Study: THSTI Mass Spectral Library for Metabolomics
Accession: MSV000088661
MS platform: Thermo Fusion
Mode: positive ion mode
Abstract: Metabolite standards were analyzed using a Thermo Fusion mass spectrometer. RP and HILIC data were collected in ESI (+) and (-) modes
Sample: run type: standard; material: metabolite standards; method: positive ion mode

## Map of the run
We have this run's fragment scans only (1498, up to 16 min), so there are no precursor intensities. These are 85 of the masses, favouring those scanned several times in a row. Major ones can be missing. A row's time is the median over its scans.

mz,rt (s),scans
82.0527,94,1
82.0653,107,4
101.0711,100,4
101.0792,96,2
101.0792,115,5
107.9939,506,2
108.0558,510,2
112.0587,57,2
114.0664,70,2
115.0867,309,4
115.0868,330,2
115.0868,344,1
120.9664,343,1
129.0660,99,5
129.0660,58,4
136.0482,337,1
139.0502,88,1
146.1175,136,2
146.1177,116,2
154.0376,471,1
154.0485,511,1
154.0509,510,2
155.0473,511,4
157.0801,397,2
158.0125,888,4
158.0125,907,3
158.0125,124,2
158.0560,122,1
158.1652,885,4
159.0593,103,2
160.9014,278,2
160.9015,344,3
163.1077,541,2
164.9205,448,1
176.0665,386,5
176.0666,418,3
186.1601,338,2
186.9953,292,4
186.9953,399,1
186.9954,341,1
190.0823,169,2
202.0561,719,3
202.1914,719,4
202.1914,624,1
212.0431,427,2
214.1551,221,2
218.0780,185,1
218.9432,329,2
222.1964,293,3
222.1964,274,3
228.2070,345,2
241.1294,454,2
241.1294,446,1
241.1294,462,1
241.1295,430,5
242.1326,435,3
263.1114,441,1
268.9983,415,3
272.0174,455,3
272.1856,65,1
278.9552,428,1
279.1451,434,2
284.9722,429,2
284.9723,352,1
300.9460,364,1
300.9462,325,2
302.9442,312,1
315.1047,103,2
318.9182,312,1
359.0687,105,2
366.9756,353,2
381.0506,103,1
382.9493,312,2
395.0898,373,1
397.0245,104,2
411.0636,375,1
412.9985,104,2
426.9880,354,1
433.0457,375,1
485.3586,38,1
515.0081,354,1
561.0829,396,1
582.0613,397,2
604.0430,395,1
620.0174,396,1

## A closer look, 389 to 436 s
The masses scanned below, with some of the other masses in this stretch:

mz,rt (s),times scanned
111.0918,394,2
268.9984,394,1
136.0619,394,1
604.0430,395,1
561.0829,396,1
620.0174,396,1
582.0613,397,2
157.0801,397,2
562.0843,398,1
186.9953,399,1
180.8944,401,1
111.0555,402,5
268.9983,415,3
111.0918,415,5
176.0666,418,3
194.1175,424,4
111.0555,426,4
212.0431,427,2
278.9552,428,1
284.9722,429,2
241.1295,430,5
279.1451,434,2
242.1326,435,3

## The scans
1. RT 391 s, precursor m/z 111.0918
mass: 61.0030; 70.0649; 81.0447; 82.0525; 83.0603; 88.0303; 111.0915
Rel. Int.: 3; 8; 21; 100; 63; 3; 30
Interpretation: The ion is C6H11N2+.
Fragment ions: 111.0915: C6H11N2+ (precursor) | 83.0603: C4H7N2+ (loss of C2H4) | 81.0447: C4H5N2+ (loss of C2H6) | 70.0649: C4H8N+ (loss of C2H3N)

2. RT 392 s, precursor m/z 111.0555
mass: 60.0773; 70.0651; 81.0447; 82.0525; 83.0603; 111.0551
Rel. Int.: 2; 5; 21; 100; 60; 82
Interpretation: Ion C5H7N2O+, likely [M+H]+ of C5H6N2O; structure open. Class: Azoles.
Fragment ions: 111.0551: C5H7N2O+ (precursor) | 83.0603: C4H7N2+ (loss of CO) | 81.0447: C4H5N2+ (loss of CH2O)
Possible structures for C5H6N2O [M+H]+ (probability): 49% Imidazole-4-acetaldehyde, O=CCc1c[nH]cn1 | 51% none of these

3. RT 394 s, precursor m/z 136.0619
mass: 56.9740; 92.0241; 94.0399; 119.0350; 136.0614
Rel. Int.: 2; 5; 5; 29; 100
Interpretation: The ion is C5H6N5+.
Fragment ions: 136.0614: C5H6N5+ (precursor) | 119.0350: C5H3N4+ (loss of NH3) | 94.0399: C4H4N3+ (loss of CH2N2) | 92.0241: C4H2N3+ (loss of CH4N2)

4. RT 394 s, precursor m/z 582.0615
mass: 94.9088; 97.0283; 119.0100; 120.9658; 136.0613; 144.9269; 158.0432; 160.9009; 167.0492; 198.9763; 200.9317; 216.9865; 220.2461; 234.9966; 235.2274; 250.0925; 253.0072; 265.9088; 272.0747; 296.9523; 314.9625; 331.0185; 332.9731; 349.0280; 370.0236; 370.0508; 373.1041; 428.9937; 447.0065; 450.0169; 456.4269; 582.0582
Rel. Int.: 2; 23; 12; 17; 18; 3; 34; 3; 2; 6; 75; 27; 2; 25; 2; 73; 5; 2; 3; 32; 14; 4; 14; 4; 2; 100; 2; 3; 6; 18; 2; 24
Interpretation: [M+Na]+ of C15H23N5O14P2: Adenosine 5'-diphosphoribose, Nc1ncnc2c1ncn2C1OC(COP(=O)(O)OP(=O)(O)OCC2OC(O)C(O)C2O)C(O)C1O, or an isomer much like it. Class: Purine nucleotides.
Fragment ions: 582.0582: C15H23N5NaO14P2+ (precursor) | 216.9865: C5H7NaO6P+ | 198.9763: C5H5NaO5P+ | 158.0432: C5H5N5Na+ | 136.0613: C5H6N5+ | 119.0100: C5H4NaO2+ | 97.0283: C5H5O2+
Possible structures for C15H23N5O14P2 [M+Na]+ (probability): 42% Adenosine 5'-diphosphoribose, Nc1ncnc2c1ncn2C1OC(COP(=O)(O)OP(=O)(O)OCC2OC(O)C(O)C2O)C(O)C1O | 58% none of these

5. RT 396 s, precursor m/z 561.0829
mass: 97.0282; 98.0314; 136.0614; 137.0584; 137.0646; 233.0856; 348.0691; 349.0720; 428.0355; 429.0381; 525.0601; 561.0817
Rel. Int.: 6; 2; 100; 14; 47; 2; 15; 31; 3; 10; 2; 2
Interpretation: Fragments with one fitting formula: 136.0614 C5H6N5+, 97.0282 C5H5O2+. No confident formula. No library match.

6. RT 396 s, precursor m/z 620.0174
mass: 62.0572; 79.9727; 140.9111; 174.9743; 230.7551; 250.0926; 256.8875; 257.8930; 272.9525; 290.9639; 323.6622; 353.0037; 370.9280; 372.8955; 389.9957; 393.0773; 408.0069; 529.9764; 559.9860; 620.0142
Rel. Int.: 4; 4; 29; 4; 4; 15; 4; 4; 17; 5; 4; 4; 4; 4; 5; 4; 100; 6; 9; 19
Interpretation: Best ion formula, uncertain: C15H22KN5NaO14P2+. Another ion of the same compound would help confirm this.
Fragment ions: 620.0142: C15H22KN5NaO14P2+ (precursor) | 529.9764: C15H15KN3O12P2+ | 272.9525: C3H8NaO9P2+

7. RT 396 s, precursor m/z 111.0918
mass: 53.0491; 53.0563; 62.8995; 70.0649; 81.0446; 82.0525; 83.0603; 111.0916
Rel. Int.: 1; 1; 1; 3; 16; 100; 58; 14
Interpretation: The ion is C6H11N2+.
Fragment ions: 111.0916: C6H11N2+ (precursor) | 83.0603: C4H7N2+ (loss of C2H4) | 81.0446: C4H5N2+ (loss of C2H6)

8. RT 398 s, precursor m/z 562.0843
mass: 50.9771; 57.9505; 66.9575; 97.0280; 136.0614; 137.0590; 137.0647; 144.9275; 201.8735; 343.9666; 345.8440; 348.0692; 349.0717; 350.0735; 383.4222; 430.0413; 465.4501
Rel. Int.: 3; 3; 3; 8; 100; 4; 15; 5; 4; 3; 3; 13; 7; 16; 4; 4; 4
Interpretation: Fragments with one fitting formula: 136.0614 C5H6N5+, 97.0280 C5H5O2+. No confident formula. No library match.

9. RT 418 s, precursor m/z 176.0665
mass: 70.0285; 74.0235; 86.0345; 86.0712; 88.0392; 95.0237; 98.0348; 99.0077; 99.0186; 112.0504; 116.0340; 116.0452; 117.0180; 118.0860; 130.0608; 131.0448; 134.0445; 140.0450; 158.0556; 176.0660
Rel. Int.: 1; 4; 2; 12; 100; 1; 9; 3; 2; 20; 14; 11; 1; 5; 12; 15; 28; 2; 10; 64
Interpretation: Ion C5H10N3O4+, likely [M+H]+ of C5H9N3O4; structure open. Class: Carboxylic acids and derivatives.
Fragment ions: 176.0660: C5H10N3O4+ (precursor) | 158.0556: C5H8N3O3+ (loss of H2O) | 134.0445: C4H8NO4+ (loss of CH2N2) | 131.0448: C4H7N2O3+ (loss of CH3NO) | 130.0608: C4H8N3O2+ (loss of CH2O2) | 116.0452: C3H6N3O2+ (loss of C2H4O2) | 116.0340: C4H6NO3+ (loss of CH4N2O) | 112.0504: C4H6N3O+ (loss of CH2O2 + H2O) | 98.0348: C3H4N3O+ (loss of C2H6O3) | 88.0392: C3H6NO2+ (loss of C2H4N2O2) | 86.0712: C3H8N3+ (loss of C2H2O4)
Possible structures for C5H9N3O4 [M+H]+ (probability): 45% Guanidinosuccinate, N=C(N)NC(CC(=O)O)C(=O)O | 55% none of these

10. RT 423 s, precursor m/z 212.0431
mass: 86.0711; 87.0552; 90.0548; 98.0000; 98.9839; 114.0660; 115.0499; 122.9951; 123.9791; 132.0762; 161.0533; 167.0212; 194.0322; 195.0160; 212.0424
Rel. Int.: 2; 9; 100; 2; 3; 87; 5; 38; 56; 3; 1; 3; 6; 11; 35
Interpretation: [M+H]+, C4H10N3O5P, CN(CC(=O)O)C(=N)NP(=O)(O)O, Phosphocreatine [level 2]. Compound class: Organic acids and derivatives > Carboxylic acids and derivatives.
Fragment ions: 212.0424: C4H11N3O5P+ (precursor) | 195.0160: C4H8N2O5P+ (loss of NH3) | 194.0322: C4H9N3O4P+ (loss of H2O) | 167.0212: C3H8N2O4P+ (loss of CH3NO) | 132.0762: C4H10N3O2+ (piece *NC(=N)N(C)CC(=O)O) | 123.9791: CH3NO4P+ (loss of C3H8N2O) | 115.0499: C4H7N2O2+ (piece *C(=N)N(C)CC(=O)O) | 114.0660: C4H8N3O+ (loss of H3PO4) | 90.0548: C3H8NO2+ | 87.0552: C3H7N2O+

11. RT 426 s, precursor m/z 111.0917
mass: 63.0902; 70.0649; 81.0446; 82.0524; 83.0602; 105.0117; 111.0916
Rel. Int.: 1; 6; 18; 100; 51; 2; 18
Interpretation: The ion is C6H11N2+.
Fragment ions: 111.0916: C6H11N2+ (precursor) | 83.0602: C4H7N2+ (loss of C2H4) | 81.0446: C4H5N2+ (loss of C2H6) | 70.0649: C4H8N+ (loss of C2H3N)

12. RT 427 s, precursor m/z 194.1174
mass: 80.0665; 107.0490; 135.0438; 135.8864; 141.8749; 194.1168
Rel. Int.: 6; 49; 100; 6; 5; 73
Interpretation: The ion is C11H16NO2+.
Fragment ions: 194.1168: C11H16NO2+ (precursor) | 135.0438: C8H7O2+ (loss of C3H9N) | 107.0490: C7H7O+ (loss of C4H9NO)

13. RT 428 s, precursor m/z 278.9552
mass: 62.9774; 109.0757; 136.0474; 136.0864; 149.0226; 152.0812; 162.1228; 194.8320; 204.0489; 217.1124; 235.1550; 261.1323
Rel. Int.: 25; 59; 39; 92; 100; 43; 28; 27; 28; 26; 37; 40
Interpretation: No confident formula. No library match.

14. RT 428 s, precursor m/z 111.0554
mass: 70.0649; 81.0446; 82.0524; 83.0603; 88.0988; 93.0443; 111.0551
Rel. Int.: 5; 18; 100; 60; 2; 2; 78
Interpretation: Ion C5H7N2O+, likely [M+H]+ of C5H6N2O; structure open. Class: Azoles.
Fragment ions: 111.0551: C5H7N2O+ (precursor) | 83.0603: C4H7N2+ (loss of CO) | 81.0446: C4H5N2+ (loss of CH2O)
Possible structures for C5H6N2O [M+H]+ (probability): 49% Imidazole-4-acetaldehyde, O=CCc1c[nH]cn1 | 51% none of these

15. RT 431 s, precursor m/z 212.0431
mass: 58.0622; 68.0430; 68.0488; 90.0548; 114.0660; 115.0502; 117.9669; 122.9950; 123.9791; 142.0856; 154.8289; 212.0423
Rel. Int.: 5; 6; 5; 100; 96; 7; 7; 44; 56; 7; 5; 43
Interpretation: Putatively Phosphocreatine (C4H10N3O5P, [M+H]+): CN(CC(=O)O)C(=N)NP(=O)(O)O. Compound class: Organic acids and derivatives > Carboxylic acids and derivatives.
Fragment ions: 212.0423: C4H11N3O5P+ (precursor) | 123.9791: CH3NO4P+ (loss of C3H8N2O) | 115.0502: C4H7N2O2+ (piece *C(=N)N(C)CC(=O)O) | 114.0660: C4H8N3O+ (loss of H3PO4) | 90.0548: C3H8NO2+

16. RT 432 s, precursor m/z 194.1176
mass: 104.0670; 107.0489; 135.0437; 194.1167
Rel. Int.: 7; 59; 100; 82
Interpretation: The ion is C11H16NO2+.
Fragment ions: 194.1167: C11H16NO2+ (precursor) | 135.0437: C8H7O2+ (loss of C3H9N) | 107.0489: C7H7O+ (loss of C4H9NO)

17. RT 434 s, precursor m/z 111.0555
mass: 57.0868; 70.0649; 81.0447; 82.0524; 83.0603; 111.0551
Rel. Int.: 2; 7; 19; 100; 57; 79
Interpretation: Ion C5H7N2O+, likely [M+H]+ of C5H6N2O; structure open. Class: Azoles.
Fragment ions: 111.0551: C5H7N2O+ (precursor) | 83.0603: C4H7N2+ (loss of CO) | 81.0447: C4H5N2+ (loss of CH2O)
Possible structures for C5H6N2O [M+H]+ (probability): 49% Imidazole-4-acetaldehyde, O=CCc1c[nH]cn1 | 51% none of these

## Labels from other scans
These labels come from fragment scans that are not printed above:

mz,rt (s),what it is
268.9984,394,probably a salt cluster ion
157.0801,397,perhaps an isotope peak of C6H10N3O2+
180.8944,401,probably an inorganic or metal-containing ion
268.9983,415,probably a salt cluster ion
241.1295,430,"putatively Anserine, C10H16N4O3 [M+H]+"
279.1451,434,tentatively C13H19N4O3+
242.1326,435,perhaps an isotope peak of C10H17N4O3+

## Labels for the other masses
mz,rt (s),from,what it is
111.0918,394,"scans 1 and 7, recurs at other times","C6H11N2+ (perhaps background, or a peak's tail)"
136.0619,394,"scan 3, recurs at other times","C5H6N5+ (perhaps background, or a peak's tail)"
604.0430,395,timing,probably [M+2Na-H]+ of the molecule that gives 582.0613 (Adenosine 5'-diphosphoribose or an isomer)
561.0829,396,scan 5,unlabelled
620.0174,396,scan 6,tentatively C15H22KN5NaO14P2+
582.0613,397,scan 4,"Adenosine 5'-diphosphoribose or an isomer, C15H23N5O14P2 [M+Na]+"
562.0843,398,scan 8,unlabelled
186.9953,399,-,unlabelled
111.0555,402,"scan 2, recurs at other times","probably C5H6N2O [M+H]+ (perhaps background, or a peak's tail)"
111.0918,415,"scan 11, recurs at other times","C6H11N2+ (perhaps background, or a peak's tail)"
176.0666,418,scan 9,probably C5H9N3O4 [M+H]+
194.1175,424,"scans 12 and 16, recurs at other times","C11H16NO2+ (perhaps background, or a peak's tail)"
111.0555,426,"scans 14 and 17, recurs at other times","probably C5H6N2O [M+H]+ (perhaps background, or a peak's tail)"
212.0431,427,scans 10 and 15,"putatively Phosphocreatine, C4H10N3O5P [M+H]+"
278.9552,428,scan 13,unlabelled
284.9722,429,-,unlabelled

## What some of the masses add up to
- At 397 s, 2 masses probably come from one molecule, Adenosine 5'-diphosphoribose or an isomer (C15H23N5O14P2): 582.0613 [M+Na]+ and 604.0430 [M+2Na-H]+.